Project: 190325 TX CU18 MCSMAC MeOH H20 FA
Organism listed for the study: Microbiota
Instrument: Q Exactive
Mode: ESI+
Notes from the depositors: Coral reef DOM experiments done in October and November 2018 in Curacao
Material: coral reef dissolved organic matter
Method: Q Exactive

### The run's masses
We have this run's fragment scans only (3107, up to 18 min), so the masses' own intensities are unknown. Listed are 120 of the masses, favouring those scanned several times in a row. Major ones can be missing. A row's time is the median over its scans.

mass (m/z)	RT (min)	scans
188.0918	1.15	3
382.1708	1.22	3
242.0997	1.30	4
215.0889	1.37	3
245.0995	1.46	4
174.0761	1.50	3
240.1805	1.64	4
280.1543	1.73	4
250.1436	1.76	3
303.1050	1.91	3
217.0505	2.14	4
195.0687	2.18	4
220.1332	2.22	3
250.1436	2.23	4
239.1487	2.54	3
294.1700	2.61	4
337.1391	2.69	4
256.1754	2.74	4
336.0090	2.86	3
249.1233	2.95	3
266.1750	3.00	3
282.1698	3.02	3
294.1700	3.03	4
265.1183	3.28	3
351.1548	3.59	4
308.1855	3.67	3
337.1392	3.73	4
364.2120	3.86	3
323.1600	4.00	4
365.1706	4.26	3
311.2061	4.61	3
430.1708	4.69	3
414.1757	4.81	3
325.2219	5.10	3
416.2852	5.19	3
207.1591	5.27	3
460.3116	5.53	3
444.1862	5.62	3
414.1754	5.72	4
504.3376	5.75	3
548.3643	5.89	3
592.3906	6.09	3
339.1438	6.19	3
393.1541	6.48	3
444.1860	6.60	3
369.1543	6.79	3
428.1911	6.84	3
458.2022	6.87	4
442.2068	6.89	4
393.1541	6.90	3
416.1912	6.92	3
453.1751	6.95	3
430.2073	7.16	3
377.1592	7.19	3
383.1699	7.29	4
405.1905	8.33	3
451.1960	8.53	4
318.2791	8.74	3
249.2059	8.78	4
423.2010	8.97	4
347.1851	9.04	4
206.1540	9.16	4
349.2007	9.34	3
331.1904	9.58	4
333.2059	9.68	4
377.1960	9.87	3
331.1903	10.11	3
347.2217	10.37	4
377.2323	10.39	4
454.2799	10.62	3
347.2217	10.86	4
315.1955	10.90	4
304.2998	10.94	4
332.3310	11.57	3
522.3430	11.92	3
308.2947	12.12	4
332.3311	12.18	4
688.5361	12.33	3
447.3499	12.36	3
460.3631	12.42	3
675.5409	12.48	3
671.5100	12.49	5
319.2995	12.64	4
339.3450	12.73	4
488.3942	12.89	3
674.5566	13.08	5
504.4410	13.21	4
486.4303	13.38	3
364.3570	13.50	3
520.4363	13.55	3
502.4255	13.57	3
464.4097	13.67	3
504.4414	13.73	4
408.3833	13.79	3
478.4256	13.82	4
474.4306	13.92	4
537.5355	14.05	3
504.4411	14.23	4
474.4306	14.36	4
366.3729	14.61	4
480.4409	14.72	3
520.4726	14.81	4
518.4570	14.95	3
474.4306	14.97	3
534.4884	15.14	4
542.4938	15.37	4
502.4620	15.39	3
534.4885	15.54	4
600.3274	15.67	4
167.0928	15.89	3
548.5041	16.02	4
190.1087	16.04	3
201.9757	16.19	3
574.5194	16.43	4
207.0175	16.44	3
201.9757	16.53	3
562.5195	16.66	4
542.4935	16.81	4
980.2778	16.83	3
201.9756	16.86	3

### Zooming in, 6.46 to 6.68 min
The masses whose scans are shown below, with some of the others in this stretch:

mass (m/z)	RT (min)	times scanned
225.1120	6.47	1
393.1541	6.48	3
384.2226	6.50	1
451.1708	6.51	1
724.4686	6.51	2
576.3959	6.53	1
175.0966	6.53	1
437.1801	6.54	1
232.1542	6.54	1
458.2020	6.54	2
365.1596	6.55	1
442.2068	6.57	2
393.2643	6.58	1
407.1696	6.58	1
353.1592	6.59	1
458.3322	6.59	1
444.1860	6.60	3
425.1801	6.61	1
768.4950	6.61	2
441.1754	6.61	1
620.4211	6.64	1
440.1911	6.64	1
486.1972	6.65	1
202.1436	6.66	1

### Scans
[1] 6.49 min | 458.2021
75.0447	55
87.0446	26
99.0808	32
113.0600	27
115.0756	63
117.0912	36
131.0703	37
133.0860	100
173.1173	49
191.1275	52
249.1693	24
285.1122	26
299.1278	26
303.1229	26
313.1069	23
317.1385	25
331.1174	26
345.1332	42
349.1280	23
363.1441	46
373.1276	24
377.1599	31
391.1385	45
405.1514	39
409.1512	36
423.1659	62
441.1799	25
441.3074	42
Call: C21H32NO10+; most likely C21H28O10 as [M+NH4]+. No structure assigned.
Peak formulas, by exact mass: 75.0447 = C3H7O2+ | 87.0446 = C4H7O2+ | 99.0808 = C6H11O+ | 113.0600 = C6H9O2+ | 115.0756 = C6H11O2+ | 117.0912 = C6H13O2+ | 131.0703 = C6H11O3+ | 133.0860 = C6H13O3+ | 173.1173 = C9H17O3+ | 191.1275 = C9H19O4+ | 249.1693 = C12H25O5+ | 299.1278 = C18H19O4+ | 313.1069 = C18H17O5+ | 317.1385 = C18H21O5+ | 331.1174 = C18H19O6+ | 345.1332 = C19H21O6+ | 349.1280 = C18H21O7+ | 363.1441 = C19H23O7+ | 377.1599 = C20H25O7+ | 391.1385 = C20H23O8+ | 409.1512 = C20H25O9+ | 423.1659 = C21H27O9+ loss of H2O + NH3

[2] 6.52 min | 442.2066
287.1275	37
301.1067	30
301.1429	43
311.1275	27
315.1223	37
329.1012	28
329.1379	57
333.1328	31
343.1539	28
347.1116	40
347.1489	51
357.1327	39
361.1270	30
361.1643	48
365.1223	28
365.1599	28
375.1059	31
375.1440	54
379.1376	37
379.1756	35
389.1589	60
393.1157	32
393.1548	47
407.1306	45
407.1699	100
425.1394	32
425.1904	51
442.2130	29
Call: C21H32NO9+; most likely C21H28O9 as [M+NH4]+. No structure assigned.

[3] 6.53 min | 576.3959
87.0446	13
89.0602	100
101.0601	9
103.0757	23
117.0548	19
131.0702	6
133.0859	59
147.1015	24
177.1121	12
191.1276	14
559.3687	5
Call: C26H58NO12+; most likely C26H54O12 as [M+NH4]+. No structure assigned. Class: Organooxygen compounds.
Peak formulas, by exact mass: 87.0446 = C4H7O2+ | 89.0602 = C4H9O2+ | 101.0601 = C5H9O2+ | 103.0757 = C5H11O2+ | 117.0548 = C5H9O3+ | 131.0702 = C6H11O3+ | 133.0859 = C6H13O3+ | 147.1015 = C7H15O3+ | 177.1121 = C8H17O4+ | 191.1276 = C9H19O4+ | 559.3687 = C26H55O12+ loss of NH3
Candidates for C26H54O12 [M+NH4]+, with the chance of each: 21% COCCOCCOCCOCCOCCOCCOCCOCCOCCOCCOCCOC(C)C | 9% CCCOCCOCCOCCOCCOCCOCCOCCOCCOCCOCCOCCOC | 4% CCCOCCOCCOCCOCC(COCCOCCOCCOC)OCCOCCOCCOC | 66% other

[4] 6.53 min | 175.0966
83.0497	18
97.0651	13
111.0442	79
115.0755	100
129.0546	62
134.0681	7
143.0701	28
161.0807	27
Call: [M+H]+ of C8H14O4, probably Dimethyl adipate, COC(=O)CCCCC(=O)OC.
Peak formulas, by exact mass: 83.0497 = C5H7O+ loss of C3H8O3 | 97.0651 = C6H9O+ loss of C2H6O3 | 111.0442 = C6H7O2+ | 115.0755 = C6H11O2+ (piece *CCCCC(=O)OC) | 129.0546 = C6H9O3+ loss of C2H6O | 143.0701 = C7H11O3+ loss of CH4O | 161.0807 = C7H13O4+ loss of CH2
Candidates for C8H14O4 [M+H]+, with the chance of each: 75% Dimethyl adipate, COC(=O)CCCCC(=O)OC | 25% other

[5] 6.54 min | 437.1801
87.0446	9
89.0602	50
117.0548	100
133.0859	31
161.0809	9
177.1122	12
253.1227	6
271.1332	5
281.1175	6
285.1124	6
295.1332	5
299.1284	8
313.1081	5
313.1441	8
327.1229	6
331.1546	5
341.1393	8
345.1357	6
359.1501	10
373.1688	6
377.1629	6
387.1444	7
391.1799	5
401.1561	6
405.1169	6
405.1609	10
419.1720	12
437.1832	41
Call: C22H29O9+; most likely C22H28O9 as [M+H]+. No structure assigned.
Peak formulas, by exact mass: 87.0446 = C4H7O2+ | 89.0602 = C4H9O2+ | 117.0548 = C5H9O3+ | 133.0859 = C6H13O3+ | 161.0809 = C7H13O4+ | 177.1122 = C8H17O4+ | 253.1227 = C17H17O2+ | 271.1332 = C17H19O3+ | 285.1124 = C17H17O4+ | 295.1332 = C19H19O3+ | 299.1284 = C18H19O4+ | 313.1441 = C19H21O4+ | 327.1229 = C19H19O5+ | 331.1546 = C19H23O5+ | 341.1393 = C20H21O5+ | 359.1501 = C20H23O6+ loss of C2H6O3 | 387.1444 = C21H23O7+ | 419.1720 = C22H27O8+ loss of H2O | 437.1832 = C22H29O9+ precursor

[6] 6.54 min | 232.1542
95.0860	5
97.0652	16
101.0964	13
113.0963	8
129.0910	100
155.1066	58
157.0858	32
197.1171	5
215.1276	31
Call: Ion formula C11H22NO4+; adduct and structure open.
Peak formulas, by exact mass: 95.0860 = C7H11+ | 97.0652 = C6H9O+ | 101.0964 = C6H13O+ | 113.0963 = C7H13O+ | 129.0910 = C7H13O2+ | 155.1066 = C9H15O2+ loss of C2H7NO2 | 157.0858 = C8H13O3+ loss of C3H9NO | 197.1171 = C11H17O3+ loss of H2O + NH3 | 215.1276 = C11H19O4+ loss of NH3

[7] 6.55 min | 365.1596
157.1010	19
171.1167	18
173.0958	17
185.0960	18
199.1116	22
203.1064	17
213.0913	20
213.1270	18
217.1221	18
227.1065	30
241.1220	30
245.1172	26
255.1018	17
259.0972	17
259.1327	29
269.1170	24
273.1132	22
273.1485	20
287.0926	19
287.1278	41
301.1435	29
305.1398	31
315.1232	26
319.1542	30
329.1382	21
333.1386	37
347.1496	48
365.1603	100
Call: Ion formula C19H25O7+; adduct and structure open.
Peak formulas, by exact mass: 157.1010 = C12H13+ | 171.1167 = C13H15+ | 173.0958 = C12H13O+ | 185.0960 = C13H13O+ | 199.1116 = C14H15O+ | 203.1064 = C13H15O2+ | 213.0913 = C14H13O2+ | 213.1270 = C15H17O+ | 217.1221 = C14H17O2+ | 227.1065 = C15H15O2+ | 241.1220 = C16H17O2+ | 245.1172 = C15H17O3+ | 255.1018 = C16H15O3+ | 259.0972 = C15H15O4+ | 259.1327 = C16H19O3+ | 269.1170 = C17H17O3+ | 273.1132 = C16H17O4+ loss of C3H8O3 | 273.1485 = C17H21O3+ loss of C2H4O4 | 287.0926 = C16H15O5+ | 287.1278 = C17H19O4+ loss of C2H6O3 | 301.1435 = C18H21O4+ loss of CH2O2 + H2O | 305.1398 = C17H21O5+ loss of C2H4O2 | 315.1232 = C18H19O5+ | 319.1542 = C18H23O5+ loss of CH2O2 | 329.1382 = C19H21O5+ loss of 2 H2O | 347.1496 = C19H23O6+ loss of H2O | 365.1603 = C19H25O7+ precursor

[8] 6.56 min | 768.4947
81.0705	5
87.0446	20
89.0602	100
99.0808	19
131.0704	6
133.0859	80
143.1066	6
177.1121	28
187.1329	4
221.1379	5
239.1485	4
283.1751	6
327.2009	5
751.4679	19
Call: C34H74NO17+; most likely C34H70O17 as [M+NH4]+. No structure assigned.
Peak formulas, by exact mass: 81.0705 = C6H9+ | 87.0446 = C4H7O2+ | 89.0602 = C4H9O2+ | 99.0808 = C6H11O+ | 131.0704 = C6H11O3+ | 133.0859 = C6H13O3+ | 143.1066 = C8H15O2+ | 177.1121 = C8H17O4+ | 187.1329 = C10H19O3+ | 221.1379 = C10H21O5+ | 239.1485 = C10H23O6+ | 283.1751 = C12H27O7+
Candidates for C34H70O17 [M+NH4]+, with the chance of each: 7% CCC(CO)(COCCOCCOCCOCCOCCOCCOCCO)COCCOCCOCCOCCOCCOCCOCCO (in silico) | 4% CCC(COCCOCCOCCOCCO)(COCCOCCOCCOCCOCCO)COCCOCCOCCOCCOCCO (in silico) | 89% other

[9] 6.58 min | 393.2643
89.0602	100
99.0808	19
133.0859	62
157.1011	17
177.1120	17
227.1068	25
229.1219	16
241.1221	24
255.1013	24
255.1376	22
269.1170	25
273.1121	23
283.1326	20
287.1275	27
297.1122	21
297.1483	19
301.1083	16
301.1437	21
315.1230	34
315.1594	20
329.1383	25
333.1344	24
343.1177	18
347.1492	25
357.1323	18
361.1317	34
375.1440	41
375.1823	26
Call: By mass alone: 157.1011 C12H13+, 133.0859 C6H13O3+, 99.0808 C6H11O+, 89.0602 C4H9O2+. No formula scored well. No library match.

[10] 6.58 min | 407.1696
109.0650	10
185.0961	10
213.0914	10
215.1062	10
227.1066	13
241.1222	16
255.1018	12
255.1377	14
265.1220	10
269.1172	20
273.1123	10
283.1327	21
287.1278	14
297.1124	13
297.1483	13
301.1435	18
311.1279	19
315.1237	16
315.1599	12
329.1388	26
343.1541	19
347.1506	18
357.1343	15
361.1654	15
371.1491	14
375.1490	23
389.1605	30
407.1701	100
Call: Best ion formula, uncertain: C21H27O8+.
Peak formulas, by exact mass: 109.0650 = C7H9O+ | 185.0961 = C13H13O+ | 213.0914 = C14H13O2+ | 215.1062 = C14H15O2+ | 227.1066 = C15H15O2+ | 241.1222 = C16H17O2+ | 255.1018 = C16H15O3+ | 255.1377 = C17H19O2+ | 265.1220 = C18H17O2+ | 269.1172 = C17H17O3+ | 273.1123 = C16H17O4+ | 283.1327 = C18H19O3+ | 287.1278 = C17H19O4+ | 297.1124 = C18H17O4+ | 297.1483 = C19H21O3+ | 301.1435 = C18H21O4+ | 311.1279 = C19H19O4+ | 315.1237 = C18H19O5+ loss of C3H8O3 | 315.1599 = C19H23O4+ loss of C2H4O4 | 329.1388 = C19H21O5+ loss of C2H6O3 | 343.1541 = C20H23O5+ loss of CH2O2 + H2O | 347.1506 = C19H23O6+ loss of C2H4O2 | 357.1343 = C20H21O6+ | 361.1654 = C20H25O6+ loss of CH2O2 | 371.1491 = C21H23O6+ loss of 2 H2O | 389.1605 = C21H25O7+ loss of H2O | 407.1701 = C21H27O8+ precursor

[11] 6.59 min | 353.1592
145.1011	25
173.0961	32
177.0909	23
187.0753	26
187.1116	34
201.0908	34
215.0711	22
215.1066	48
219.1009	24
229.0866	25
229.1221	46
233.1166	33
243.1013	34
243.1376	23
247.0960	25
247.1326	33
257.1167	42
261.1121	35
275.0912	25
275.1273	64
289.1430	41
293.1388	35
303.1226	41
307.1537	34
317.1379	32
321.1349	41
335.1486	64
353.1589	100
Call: C18H25O7+; most likely C18H24O7 as [M+H]+. No structure assigned.
Peak formulas, by exact mass: 145.1011 = C11H13+ | 173.0961 = C12H13O+ | 177.0909 = C11H13O2+ | 187.0753 = C12H11O2+ | 187.1116 = C13H15O+ | 201.0908 = C13H13O2+ | 215.1066 = C14H15O2+ | 229.1221 = C15H17O2+ | 243.1013 = C15H15O3+ | 243.1376 = C16H19O2+ | 247.1326 = C15H19O3+ | 261.1121 = C15H17O4+ loss of C3H8O3 | 275.0912 = C15H15O5+ | 293.1388 = C16H21O5+ loss of C2H4O2 | 303.1226 = C17H19O5+ | 307.1537 = C17H23O5+ loss of CH2O2 | 321.1349 = C17H21O6+ loss of CH4O | 353.1589 = C18H25O7+ precursor

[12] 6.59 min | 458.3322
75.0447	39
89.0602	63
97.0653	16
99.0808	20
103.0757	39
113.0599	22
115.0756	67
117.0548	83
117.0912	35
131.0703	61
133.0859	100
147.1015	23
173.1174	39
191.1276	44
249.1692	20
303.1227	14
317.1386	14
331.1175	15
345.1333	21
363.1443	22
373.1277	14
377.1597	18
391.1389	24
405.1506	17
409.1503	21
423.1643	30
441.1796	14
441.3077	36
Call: C21H48NO9+; most likely C21H44O9 as [M+NH4]+. No structure assigned.
Peak formulas, by exact mass: 75.0447 = C3H7O2+ | 89.0602 = C4H9O2+ | 97.0653 = C6H9O+ | 99.0808 = C6H11O+ | 103.0757 = C5H11O2+ | 113.0599 = C6H9O2+ | 115.0756 = C6H11O2+ | 117.0548 = C5H9O3+ | 117.0912 = C6H13O2+ | 131.0703 = C6H11O3+ | 133.0859 = C6H13O3+ | 147.1015 = C7H15O3+ | 173.1174 = C9H17O3+ | 191.1276 = C9H19O4+ | 441.3077 = C21H45O9+ loss of NH3

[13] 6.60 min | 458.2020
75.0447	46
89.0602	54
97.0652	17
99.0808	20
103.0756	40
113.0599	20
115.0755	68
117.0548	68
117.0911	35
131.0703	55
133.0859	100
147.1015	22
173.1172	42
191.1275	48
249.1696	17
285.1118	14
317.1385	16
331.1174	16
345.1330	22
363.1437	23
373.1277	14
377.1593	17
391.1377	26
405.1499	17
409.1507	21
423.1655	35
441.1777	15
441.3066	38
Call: C21H32NO10+; most likely C21H28O10 as [M+NH4]+. No structure assigned.
Peak formulas, by exact mass: 75.0447 = C3H7O2+ | 89.0602 = C4H9O2+ | 97.0652 = C6H9O+ | 99.0808 = C6H11O+ | 103.0756 = C5H11O2+ | 113.0599 = C6H9O2+ | 115.0755 = C6H11O2+ | 117.0548 = C5H9O3+ | 117.0911 = C6H13O2+ | 131.0703 = C6H11O3+ | 133.0859 = C6H13O3+ | 147.1015 = C7H15O3+ | 173.1172 = C9H17O3+ | 191.1275 = C9H19O4+ | 249.1696 = C12H25O5+ | 317.1385 = C18H21O5+ | 331.1174 = C18H19O6+ | 363.1437 = C19H23O7+ | 377.1593 = C20H25O7+ | 409.1507 = C20H25O9+ | 423.1655 = C21H27O9+ loss of H2O + NH3 | 441.1777 = C21H29O10+ loss of NH3

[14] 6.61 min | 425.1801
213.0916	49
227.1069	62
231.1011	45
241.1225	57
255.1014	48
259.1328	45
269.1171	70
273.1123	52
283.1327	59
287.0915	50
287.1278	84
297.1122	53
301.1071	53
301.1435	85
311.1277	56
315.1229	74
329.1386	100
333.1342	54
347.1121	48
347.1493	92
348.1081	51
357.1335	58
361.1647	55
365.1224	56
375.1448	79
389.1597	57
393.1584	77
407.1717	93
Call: C21H29O9+; most likely C21H28O9 as [M+H]+. No structure assigned.
Peak formulas, by exact mass: 213.0916 = C14H13O2+ | 227.1069 = C15H15O2+ | 241.1225 = C16H17O2+ | 259.1328 = C16H19O3+ | 273.1123 = C16H17O4+ | 283.1327 = C18H19O3+ | 287.1278 = C17H19O4+ | 297.1122 = C18H17O4+ | 301.1435 = C18H21O4+ | 311.1277 = C19H19O4+ | 315.1229 = C18H19O5+ | 329.1386 = C19H21O5+ | 333.1342 = C18H21O6+ loss of C3H8O3 | 347.1493 = C19H23O6+ loss of C2H6O3 | 357.1335 = C20H21O6+ | 361.1647 = C20H25O6+ loss of CH2O2 + H2O | 375.1448 = C20H23O7+ | 389.1597 = C21H25O7+ loss of 2 H2O | 407.1717 = C21H27O8+ loss of H2O

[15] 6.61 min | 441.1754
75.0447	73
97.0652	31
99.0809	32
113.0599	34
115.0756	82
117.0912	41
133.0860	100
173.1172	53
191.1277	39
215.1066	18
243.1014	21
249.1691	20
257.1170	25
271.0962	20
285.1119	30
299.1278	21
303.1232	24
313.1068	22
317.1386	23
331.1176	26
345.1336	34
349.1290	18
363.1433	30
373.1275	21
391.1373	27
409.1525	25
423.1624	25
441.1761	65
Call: Comes out with scan 1, and together they fit one molecule, C21H28O10, as [M+NH4]+ there and [M+H]+ here. So this ion is probably C21H29O10+.
Peak formulas, by exact mass: 75.0447 = C3H7O2+ | 97.0652 = C6H9O+ | 99.0809 = C6H11O+ | 113.0599 = C6H9O2+ | 115.0756 = C6H11O2+ | 117.0912 = C6H13O2+ | 133.0860 = C6H13O3+ | 173.1172 = C9H17O3+ | 191.1277 = C9H19O4+ | 215.1066 = C14H15O2+ | 243.1014 = C15H15O3+ | 257.1170 = C16H17O3+ | 299.1278 = C18H19O4+ | 303.1232 = C17H19O5+ | 317.1386 = C18H21O5+ | 331.1176 = C18H19O6+ | 345.1336 = C19H21O6+ | 349.1290 = C18H21O7+ loss of C3H8O3 | 441.1761 = C21H29O10+ precursor

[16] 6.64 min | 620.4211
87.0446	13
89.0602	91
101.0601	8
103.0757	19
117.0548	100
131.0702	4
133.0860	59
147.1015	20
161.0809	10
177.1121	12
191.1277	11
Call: C28H62NO13+; most likely C28H58O13 as [M+NH4]+. No structure assigned. Class: Organooxygen compounds.
Peak formulas, by exact mass: 87.0446 = C4H7O2+ | 89.0602 = C4H9O2+ | 101.0601 = C5H9O2+ | 103.0757 = C5H11O2+ | 117.0548 = C5H9O3+ | 131.0702 = C6H11O3+ | 133.0860 = C6H13O3+ | 147.1015 = C7H15O3+ | 161.0809 = C7H13O4+ | 177.1121 = C8H17O4+ | 191.1277 = C9H19O4+

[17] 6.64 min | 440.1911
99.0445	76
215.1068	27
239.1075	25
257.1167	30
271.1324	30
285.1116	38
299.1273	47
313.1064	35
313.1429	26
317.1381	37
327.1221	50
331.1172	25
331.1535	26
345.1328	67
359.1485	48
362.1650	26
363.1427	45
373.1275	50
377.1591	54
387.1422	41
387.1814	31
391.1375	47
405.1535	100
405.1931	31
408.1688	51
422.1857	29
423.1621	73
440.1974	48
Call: Ion formula C21H30NO9+; adduct and structure open.

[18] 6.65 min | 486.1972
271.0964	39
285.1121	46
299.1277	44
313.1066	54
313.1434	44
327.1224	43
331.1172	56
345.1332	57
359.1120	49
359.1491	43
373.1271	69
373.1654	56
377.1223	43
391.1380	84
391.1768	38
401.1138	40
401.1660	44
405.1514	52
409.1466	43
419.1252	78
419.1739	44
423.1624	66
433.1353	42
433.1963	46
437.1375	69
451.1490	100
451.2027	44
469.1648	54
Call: Ion formula C22H32NO11+; adduct and structure open.

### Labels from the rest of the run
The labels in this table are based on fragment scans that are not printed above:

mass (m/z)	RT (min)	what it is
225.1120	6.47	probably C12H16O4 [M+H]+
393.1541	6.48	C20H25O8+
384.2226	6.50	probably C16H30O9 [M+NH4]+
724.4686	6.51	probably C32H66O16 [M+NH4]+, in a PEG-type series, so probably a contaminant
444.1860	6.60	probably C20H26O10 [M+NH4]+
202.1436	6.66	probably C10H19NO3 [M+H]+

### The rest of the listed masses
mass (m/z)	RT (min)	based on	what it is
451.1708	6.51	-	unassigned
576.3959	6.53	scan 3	probably C26H54O12 [M+NH4]+, in a PEG-type series, so probably a contaminant
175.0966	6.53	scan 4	likely Dimethyl adipate, C8H14O4 [M+H]+, usually a lab contaminant
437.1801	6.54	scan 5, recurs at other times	probably C22H28O9 [M+H]+ (perhaps background, or a peak's tail)
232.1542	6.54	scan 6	C11H22NO4+
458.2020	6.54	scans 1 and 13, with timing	probably [M+NH4]+ of the molecule that gives 441.1754 (C21H28O10)
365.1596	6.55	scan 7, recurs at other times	C19H25O7+ (perhaps background, or a peak's tail)
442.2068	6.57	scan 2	probably C21H28O9 [M+NH4]+
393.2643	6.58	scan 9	unassigned
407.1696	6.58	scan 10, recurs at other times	tentatively C21H27O8+ (perhaps background, or a peak's tail)
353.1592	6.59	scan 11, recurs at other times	probably C18H24O7 [M+H]+ (perhaps background, or a peak's tail)
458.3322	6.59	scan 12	probably C21H44O9 [M+NH4]+
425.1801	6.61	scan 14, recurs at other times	probably C21H28O9 [M+H]+ (perhaps background, or a peak's tail)
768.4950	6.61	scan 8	probably C34H70O17 [M+NH4]+, in a PEG-type series, so probably a contaminant
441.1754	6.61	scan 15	probably C21H28O10 [M+H]+
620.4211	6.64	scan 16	probably C28H58O13 [M+NH4]+, in a PEG-type series, so probably a contaminant
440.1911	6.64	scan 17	probably C21H30NO9+
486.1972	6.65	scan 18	probably C22H32NO11+

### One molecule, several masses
- At 6.61 min, 2 masses probably come from one molecule, C21H28O10: 441.1754 [M+H]+ and 458.2020 [M+NH4]+.